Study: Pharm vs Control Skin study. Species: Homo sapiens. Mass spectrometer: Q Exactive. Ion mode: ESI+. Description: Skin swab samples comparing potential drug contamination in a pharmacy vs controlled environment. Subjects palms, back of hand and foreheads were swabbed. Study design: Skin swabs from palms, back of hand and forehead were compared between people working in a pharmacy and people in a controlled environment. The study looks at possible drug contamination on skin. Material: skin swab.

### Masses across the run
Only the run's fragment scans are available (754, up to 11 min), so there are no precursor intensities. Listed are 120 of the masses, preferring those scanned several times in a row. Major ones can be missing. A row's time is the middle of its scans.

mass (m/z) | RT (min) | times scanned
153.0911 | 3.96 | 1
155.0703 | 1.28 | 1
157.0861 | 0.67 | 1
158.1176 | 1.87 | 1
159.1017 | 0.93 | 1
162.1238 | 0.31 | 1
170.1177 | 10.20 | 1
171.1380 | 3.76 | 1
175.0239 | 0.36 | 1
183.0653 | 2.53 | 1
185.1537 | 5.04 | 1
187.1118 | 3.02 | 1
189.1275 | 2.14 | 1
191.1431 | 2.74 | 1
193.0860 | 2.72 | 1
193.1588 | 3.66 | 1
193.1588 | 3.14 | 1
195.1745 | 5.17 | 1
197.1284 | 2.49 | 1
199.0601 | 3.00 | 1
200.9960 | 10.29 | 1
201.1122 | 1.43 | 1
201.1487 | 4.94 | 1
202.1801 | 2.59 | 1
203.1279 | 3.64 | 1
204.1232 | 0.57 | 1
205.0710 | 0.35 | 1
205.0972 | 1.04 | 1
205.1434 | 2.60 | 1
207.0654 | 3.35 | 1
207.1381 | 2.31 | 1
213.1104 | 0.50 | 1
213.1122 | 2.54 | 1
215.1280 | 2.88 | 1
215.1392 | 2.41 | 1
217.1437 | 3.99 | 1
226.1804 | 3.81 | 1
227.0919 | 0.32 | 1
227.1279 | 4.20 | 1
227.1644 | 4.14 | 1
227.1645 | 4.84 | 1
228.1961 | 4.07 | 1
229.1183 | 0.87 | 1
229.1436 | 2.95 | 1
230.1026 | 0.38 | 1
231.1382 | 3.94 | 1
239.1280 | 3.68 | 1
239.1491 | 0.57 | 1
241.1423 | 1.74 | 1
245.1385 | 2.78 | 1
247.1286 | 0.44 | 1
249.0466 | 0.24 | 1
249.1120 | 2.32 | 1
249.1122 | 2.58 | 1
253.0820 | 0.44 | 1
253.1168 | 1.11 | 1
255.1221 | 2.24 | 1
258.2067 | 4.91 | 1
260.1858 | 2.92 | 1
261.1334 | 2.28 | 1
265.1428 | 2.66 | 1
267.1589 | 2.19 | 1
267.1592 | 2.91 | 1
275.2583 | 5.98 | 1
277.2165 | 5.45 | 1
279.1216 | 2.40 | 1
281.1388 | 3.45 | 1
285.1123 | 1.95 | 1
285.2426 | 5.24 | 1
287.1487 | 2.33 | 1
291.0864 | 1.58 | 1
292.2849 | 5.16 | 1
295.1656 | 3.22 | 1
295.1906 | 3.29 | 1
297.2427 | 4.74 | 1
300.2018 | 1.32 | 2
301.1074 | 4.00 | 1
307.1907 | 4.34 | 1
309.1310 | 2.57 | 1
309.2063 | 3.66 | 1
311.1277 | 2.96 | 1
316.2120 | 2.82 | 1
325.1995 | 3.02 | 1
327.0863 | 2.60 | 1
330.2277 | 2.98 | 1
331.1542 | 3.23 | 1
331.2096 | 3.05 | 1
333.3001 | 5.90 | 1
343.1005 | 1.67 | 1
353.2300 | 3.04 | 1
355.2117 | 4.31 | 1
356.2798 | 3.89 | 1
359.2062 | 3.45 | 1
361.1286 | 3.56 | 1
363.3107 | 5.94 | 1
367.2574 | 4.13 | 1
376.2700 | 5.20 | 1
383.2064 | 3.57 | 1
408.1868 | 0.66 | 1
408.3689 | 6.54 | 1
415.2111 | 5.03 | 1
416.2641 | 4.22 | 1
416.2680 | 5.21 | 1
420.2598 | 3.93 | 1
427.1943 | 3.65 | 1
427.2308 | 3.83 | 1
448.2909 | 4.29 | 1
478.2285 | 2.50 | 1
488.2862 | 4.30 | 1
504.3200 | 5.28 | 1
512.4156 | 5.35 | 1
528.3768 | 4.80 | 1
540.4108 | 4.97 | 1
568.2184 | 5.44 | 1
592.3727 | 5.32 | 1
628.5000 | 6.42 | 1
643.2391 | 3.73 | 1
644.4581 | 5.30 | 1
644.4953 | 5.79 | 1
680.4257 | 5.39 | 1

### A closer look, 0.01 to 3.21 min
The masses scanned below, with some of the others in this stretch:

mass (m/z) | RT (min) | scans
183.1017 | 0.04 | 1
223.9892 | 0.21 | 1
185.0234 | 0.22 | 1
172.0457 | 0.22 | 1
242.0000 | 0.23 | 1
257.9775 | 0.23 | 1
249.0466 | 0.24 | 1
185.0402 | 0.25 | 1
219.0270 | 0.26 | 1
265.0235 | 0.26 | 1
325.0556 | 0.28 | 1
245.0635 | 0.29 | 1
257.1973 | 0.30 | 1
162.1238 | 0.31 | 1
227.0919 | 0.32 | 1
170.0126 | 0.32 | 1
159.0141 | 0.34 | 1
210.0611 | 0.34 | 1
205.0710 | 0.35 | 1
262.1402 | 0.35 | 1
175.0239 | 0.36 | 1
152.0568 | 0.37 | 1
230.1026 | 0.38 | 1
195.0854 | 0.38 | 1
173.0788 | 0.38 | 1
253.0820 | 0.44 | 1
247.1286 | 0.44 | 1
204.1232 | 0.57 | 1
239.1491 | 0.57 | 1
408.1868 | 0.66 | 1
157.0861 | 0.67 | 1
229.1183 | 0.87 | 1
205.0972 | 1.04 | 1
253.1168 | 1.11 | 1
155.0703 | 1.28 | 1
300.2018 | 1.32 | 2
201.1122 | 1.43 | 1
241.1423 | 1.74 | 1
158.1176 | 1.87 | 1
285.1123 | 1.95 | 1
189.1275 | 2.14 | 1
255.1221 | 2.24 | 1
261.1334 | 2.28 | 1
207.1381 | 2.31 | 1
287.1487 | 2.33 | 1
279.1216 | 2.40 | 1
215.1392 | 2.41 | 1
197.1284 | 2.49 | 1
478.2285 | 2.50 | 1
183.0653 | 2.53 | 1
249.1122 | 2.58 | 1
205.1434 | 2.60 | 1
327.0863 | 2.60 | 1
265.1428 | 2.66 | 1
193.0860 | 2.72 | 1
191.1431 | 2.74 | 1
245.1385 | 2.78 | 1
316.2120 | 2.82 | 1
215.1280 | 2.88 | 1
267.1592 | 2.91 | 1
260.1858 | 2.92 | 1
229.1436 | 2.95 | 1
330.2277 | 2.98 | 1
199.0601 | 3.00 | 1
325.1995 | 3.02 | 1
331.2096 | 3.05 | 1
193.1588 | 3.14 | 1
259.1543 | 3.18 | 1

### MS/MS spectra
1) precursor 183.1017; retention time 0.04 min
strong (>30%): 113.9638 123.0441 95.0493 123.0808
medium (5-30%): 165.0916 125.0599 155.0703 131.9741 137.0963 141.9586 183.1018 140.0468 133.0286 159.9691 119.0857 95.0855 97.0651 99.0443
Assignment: Likely formula C10H14O3 ([M+H]+, ion C10H15O3+).
Annotated peaks:
95.0493 C6H7O+ (loss of C4H8O2)
95.0855 C7H11+ (loss of C3H4O3)
97.0651 C6H9O+ (loss of C4H6O2)
99.0443 C5H7O2+ (loss of C5H8O)
119.0857 C9H11+ (loss of CH2O2 + H2O)
123.0441 C7H7O2+ (loss of C3H8O)
123.0808 C8H11O+ (loss of C2H4O2)
125.0599 C7H9O2+ (loss of C3H6O)
137.0963 C9H13O+ (loss of CH2O2)
140.0468 C7H8O3+•
155.0703 C8H11O3+ (loss of C2H4)
165.0916 C10H13O2+ (loss of H2O)
183.1018 C10H15O3+ (precursor)

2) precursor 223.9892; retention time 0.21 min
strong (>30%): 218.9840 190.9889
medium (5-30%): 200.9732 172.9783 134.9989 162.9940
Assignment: Reads as metal adduct ion.

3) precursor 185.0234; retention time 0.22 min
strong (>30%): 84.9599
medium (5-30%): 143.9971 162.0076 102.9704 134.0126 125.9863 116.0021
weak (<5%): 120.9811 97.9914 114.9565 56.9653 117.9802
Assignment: Likely calcium adduct ion: CaC5H9N2O3+.

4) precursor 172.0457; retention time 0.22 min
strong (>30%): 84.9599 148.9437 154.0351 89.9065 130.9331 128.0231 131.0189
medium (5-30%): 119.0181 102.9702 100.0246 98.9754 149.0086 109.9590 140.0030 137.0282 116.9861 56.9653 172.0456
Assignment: Mass differences fit H2O to 154.0351.

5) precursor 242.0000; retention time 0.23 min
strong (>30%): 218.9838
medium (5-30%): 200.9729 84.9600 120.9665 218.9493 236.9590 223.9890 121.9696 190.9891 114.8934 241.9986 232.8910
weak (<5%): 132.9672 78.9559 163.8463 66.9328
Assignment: Reads as inorganic or metal-containing ion.

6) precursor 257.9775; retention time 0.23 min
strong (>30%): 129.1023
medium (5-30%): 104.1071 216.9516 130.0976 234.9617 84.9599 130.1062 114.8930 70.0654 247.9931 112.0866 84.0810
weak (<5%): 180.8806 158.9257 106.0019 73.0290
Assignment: Reads as inorganic or metal-containing ion. This scan alone may not settle the call.

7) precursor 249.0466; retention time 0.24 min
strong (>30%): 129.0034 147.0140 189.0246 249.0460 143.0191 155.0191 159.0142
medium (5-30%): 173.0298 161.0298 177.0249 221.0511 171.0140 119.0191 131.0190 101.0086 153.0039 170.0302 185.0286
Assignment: Mass differences fit CO to 221.0511, C2H4O2 to 189.0246.

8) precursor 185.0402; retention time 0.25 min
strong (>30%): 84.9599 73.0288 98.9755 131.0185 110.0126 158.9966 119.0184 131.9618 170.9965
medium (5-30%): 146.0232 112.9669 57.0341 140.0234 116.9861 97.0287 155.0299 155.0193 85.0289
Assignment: Mass differences fit CH2O to 155.0299. Low-mass fragments fit 97.0287 C5H5O2+, 85.0289 C4H5O2+, 73.0288 C3H5O2+.

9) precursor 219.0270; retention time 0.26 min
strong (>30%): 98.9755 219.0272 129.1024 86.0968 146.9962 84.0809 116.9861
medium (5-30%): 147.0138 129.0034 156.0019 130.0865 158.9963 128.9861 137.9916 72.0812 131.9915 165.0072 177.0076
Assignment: Unassigned.

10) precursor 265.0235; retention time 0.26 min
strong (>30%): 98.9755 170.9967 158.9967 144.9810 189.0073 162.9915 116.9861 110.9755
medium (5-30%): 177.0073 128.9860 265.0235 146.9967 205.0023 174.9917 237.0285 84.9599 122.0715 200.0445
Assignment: Likely calcium adduct ion: CaC7H13O8+.

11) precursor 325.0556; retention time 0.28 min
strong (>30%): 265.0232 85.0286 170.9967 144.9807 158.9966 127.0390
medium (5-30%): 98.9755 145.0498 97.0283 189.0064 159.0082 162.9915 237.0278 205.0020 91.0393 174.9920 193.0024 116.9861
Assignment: Low-mass fragments fit 145.0498 C6H9O4+, 127.0390 C6H7O3+, 97.0283 C5H5O2+, 91.0393 C3H7O3+, 85.0286 C4H5O2+.

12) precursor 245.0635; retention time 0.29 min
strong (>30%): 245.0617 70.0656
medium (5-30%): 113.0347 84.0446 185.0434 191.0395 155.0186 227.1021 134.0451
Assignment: Mass differences fit C2H4O2 to 185.0434. Low-mass fragments fit 113.0347 C4H5N2O2+, 84.0446 C4H6NO+, 70.0656 C4H8N+. Commonly read as 84.0446 (glutamate or glutamine fragment), 70.0656 (proline immonium), though other structures fit.

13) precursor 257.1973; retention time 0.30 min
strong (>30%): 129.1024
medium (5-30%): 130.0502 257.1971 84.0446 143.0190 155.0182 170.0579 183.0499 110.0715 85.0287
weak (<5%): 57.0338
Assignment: Possibly a dimer of the ion at 129.1024. Formula candidates: C12H25N4O2+ 0.21. Low-mass fragments fit 129.1024 C6H13N2O+, 110.0715 C5H8N3+, 84.0446 C4H6NO+. Commonly read as 84.0446 (glutamate or glutamine fragment), though other structures fit.

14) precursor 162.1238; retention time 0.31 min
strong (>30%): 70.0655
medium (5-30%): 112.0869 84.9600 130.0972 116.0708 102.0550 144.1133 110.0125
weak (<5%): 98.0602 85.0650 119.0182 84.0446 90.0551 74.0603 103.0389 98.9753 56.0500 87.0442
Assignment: Likely formula C6H15N3O2 ([M+H]+, ion C6H16N3O2+).
Annotated peaks:
70.0655 C4H8N+ (loss of C2H8N2O2)
84.0446 C4H6NO+
85.0650 C5H9O+ (loss of CH7N3O)
98.0602 C5H8NO+
102.0550 C4H8NO2+ (loss of C2H8N2)
112.0869 C5H10N3+
116.0708 C5H10NO2+ (loss of CH6N2)
130.0972 C5H12N3O+ (loss of CH4O)
144.1133 C6H14N3O+ (loss of H2O)

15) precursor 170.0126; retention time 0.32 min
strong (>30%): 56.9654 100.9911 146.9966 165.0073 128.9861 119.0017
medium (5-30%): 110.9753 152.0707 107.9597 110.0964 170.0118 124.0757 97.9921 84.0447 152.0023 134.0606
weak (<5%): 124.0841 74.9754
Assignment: Likely calcium adduct ion: CaC5H8NO3+.

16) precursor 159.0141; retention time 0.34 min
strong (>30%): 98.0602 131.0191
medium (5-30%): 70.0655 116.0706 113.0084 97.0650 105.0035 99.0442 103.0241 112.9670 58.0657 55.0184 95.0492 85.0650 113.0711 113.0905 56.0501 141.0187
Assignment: Mass differences fit CO to 131.0191, CH2O2 to 113.0084.

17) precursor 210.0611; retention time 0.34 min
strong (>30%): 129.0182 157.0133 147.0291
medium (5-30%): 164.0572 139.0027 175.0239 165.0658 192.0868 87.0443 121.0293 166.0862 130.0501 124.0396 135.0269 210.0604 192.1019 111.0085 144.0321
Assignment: [M+NH4]+ of C6H8O7; best candidate, uncertain: Citric acid, O=C(O)CC(O)(CC(=O)O)C(=O)O.
Ranked candidates for C6H8O7 [M+NH4]+:
Citric acid, O=C(O)CC(O)(CC(=O)O)C(=O)O: 57%
2-(dioxiran-3-ylmethyl)-2-hydroxybutanedioic acid, O=C(O)CC(O)(CC1OO1)C(=O)O: 8%
1-hydroxypropane-1,1,3-tricarboxylic acid, O=C(O)CCC(O)(C(=O)O)C(=O)O: 4%
other: 31%
Annotated peaks:
87.0443 C4H7O2+
111.0085 C5H3O3+
129.0182 C5H5O4+
147.0291 C5H7O5+ (loss of CH5NO2)
157.0133 C6H5O5+ (loss of 2 H2O + NH3)
175.0239 C6H7O6+ (loss of H2O + NH3)
210.0604 C6H12NO7+ (precursor)

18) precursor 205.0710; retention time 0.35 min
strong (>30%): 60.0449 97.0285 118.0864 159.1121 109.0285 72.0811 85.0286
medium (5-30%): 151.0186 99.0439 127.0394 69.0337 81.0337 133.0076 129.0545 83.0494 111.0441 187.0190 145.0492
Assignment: Composition C8H13O6+; not identified further. This scan alone may not settle the call.

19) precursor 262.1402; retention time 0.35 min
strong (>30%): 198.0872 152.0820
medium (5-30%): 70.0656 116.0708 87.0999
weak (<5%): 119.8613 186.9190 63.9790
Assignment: Formula candidates: C10H20N3O5+ 0.39. Low-mass fragments fit 116.0708 C5H10NO2+, 70.0656 C4H8N+.

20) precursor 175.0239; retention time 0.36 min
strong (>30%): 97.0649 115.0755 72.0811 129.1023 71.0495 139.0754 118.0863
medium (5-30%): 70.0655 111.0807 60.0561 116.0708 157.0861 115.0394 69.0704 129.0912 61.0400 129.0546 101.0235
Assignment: Mass differences fit C2H2O3 to 101.0235. Low-mass fragments fit 115.0394 C5H7O3+, 101.0235 C4H5O3+, 71.0495 C4H7O+.

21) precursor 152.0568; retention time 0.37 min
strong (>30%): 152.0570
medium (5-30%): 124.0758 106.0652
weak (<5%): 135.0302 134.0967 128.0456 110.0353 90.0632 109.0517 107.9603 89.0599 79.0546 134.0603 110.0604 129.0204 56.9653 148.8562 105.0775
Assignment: Composition C5H6N5O+; not identified further.

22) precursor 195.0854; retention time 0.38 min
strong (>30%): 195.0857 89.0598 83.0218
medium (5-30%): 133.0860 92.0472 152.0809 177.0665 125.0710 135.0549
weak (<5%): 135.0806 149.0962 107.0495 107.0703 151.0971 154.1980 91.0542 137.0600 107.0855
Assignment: Likely formula C6H12N4O2 ([M+Na]+, ion C6H12N4NaO2+).
Ranked candidates for C6H12N4O2 [M+Na]+:
NC(=O)NC1CCCN1C(N)=O (in silico): 16%
Crotonylidene diurea, CC1CC(NC(N)=O)NC(=O)N1: 10%
other: 74%
Annotated peaks:
89.0598 C4H9O2+
92.0472 C4H7NNa+
125.0710 C6H9N2O+ (loss of H3N2NaO)
195.0857 C6H12N4NaO2+ (precursor)

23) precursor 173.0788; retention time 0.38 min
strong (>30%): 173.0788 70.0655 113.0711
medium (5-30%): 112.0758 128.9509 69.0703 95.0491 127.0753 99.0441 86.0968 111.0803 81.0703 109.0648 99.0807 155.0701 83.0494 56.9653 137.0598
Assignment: Low-mass fragments fit 155.0701 C8H11O3+, 113.0711 C5H9N2O+, 111.0803 C7H11O+, 99.0441 C5H7O2+, 70.0655 C4H8N+. Commonly read as 70.0655 (proline immonium), though other structures fit.

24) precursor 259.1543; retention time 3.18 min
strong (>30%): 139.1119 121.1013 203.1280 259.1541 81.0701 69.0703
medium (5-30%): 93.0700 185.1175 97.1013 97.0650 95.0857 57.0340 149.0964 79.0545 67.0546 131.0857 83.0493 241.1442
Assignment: Level 3: related to the [M+H]+ ion of 10-Methoxy-10-oxodecanoic acid, COC(=O)CCCCCCCCC(=O)O, with +C2H2O (+42.0106 Da). 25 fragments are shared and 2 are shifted. Formula C13H22O5, [M+H]+. The formula is firmer than the structure.
Annotated peaks:
57.0340 C3H5O+
67.0546 C5H7+
69.0703 C5H9+
79.0545 C6H7+
81.0701 C6H9+
83.0493 C5H7O+
93.0700 C7H9+
95.0857 C7H11+
97.0650 C6H9O+
97.1013 C7H13+
121.1013 C9H13+
131.0857 C10H11+
139.1119 C9H15O+
149.0964 C10H13O+
185.1175 C10H17O3+ (loss of C3H6O2)
203.1280 C10H19O4+ (loss of C3H4O)
259.1541 C13H23O5+ (precursor)

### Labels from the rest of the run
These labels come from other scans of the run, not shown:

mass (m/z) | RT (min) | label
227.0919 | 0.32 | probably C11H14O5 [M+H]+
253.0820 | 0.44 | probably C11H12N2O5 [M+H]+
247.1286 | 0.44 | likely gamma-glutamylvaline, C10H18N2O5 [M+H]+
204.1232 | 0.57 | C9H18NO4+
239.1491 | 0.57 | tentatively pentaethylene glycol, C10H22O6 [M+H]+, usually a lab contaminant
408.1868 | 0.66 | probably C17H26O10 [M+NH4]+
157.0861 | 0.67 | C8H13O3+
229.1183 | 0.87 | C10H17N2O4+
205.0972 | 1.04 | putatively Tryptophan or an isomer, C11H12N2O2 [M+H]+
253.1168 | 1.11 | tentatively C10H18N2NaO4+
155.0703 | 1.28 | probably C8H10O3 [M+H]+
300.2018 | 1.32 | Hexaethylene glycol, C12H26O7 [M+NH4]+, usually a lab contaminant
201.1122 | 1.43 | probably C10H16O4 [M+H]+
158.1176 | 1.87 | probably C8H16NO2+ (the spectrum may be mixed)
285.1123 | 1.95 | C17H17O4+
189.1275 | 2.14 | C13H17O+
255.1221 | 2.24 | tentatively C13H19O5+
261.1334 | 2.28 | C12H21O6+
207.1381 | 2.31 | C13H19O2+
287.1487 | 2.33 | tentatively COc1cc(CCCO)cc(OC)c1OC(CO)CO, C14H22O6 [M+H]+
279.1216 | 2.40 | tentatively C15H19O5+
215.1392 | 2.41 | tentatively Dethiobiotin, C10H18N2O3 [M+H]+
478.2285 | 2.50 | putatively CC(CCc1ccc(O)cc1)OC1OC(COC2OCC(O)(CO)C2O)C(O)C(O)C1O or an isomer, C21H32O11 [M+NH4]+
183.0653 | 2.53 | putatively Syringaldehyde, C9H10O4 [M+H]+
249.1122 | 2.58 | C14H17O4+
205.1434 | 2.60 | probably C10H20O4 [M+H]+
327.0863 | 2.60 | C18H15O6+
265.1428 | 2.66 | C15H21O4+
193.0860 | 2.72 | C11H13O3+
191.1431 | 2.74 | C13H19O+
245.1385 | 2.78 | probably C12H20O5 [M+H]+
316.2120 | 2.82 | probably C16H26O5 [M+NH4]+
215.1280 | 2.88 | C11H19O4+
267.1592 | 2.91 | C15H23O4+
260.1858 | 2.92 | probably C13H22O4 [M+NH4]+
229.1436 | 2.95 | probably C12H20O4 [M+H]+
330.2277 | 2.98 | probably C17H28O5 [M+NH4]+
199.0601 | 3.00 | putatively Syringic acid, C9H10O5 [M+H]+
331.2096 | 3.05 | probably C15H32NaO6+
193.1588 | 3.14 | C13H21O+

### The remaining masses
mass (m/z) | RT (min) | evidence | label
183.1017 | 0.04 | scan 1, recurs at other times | probably C10H14O3 [M+H]+ (perhaps background, or a peak's tail)
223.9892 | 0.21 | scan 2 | probably a metal adduct ion
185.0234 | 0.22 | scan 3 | probably a calcium adduct ion
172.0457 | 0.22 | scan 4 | unassigned
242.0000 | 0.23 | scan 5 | probably an inorganic or metal-containing ion
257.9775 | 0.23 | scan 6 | probably an inorganic or metal-containing ion
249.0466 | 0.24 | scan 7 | unassigned
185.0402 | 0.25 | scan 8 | unassigned
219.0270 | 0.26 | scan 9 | unassigned
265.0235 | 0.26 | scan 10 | probably a calcium adduct ion
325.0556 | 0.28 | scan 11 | unassigned
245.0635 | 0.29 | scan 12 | unassigned
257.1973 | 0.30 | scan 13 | unassigned
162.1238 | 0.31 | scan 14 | probably C6H15N3O2 [M+H]+
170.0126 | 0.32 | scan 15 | probably a calcium adduct ion
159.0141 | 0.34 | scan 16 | unassigned
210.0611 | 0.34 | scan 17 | tentatively Citric acid, C6H8O7 [M+NH4]+
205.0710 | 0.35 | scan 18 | probably C8H13O6+
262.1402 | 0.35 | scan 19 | unassigned
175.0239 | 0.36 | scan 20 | unassigned
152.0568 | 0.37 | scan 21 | probably C5H6N5O+
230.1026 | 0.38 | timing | probably [M+H-NH3]+ of the molecule that gives 247.1286 (likely gamma-glutamylvaline)
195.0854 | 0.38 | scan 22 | probably C6H12N4O2 [M+Na]+
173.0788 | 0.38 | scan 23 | unassigned
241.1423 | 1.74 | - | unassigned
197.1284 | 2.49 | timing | probably [M+H-H2O]+ of the molecule that gives 215.1392 (tentatively Dethiobiotin)
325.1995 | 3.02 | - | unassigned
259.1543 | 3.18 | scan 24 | probably C13H22O5 [M+H]+

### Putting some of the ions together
- At 0.44 min, 2 masses probably come from one molecule, likely gamma-glutamylvaline (C10H18N2O5): 247.1286 [M+H]+ and 230.1026 [M+H-NH3]+.
- At 2.41 min, 2 masses probably come from one molecule, tentatively Dethiobiotin (C10H18N2O3): 215.1392 [M+H]+ and 197.1284 [M+H-H2O]+.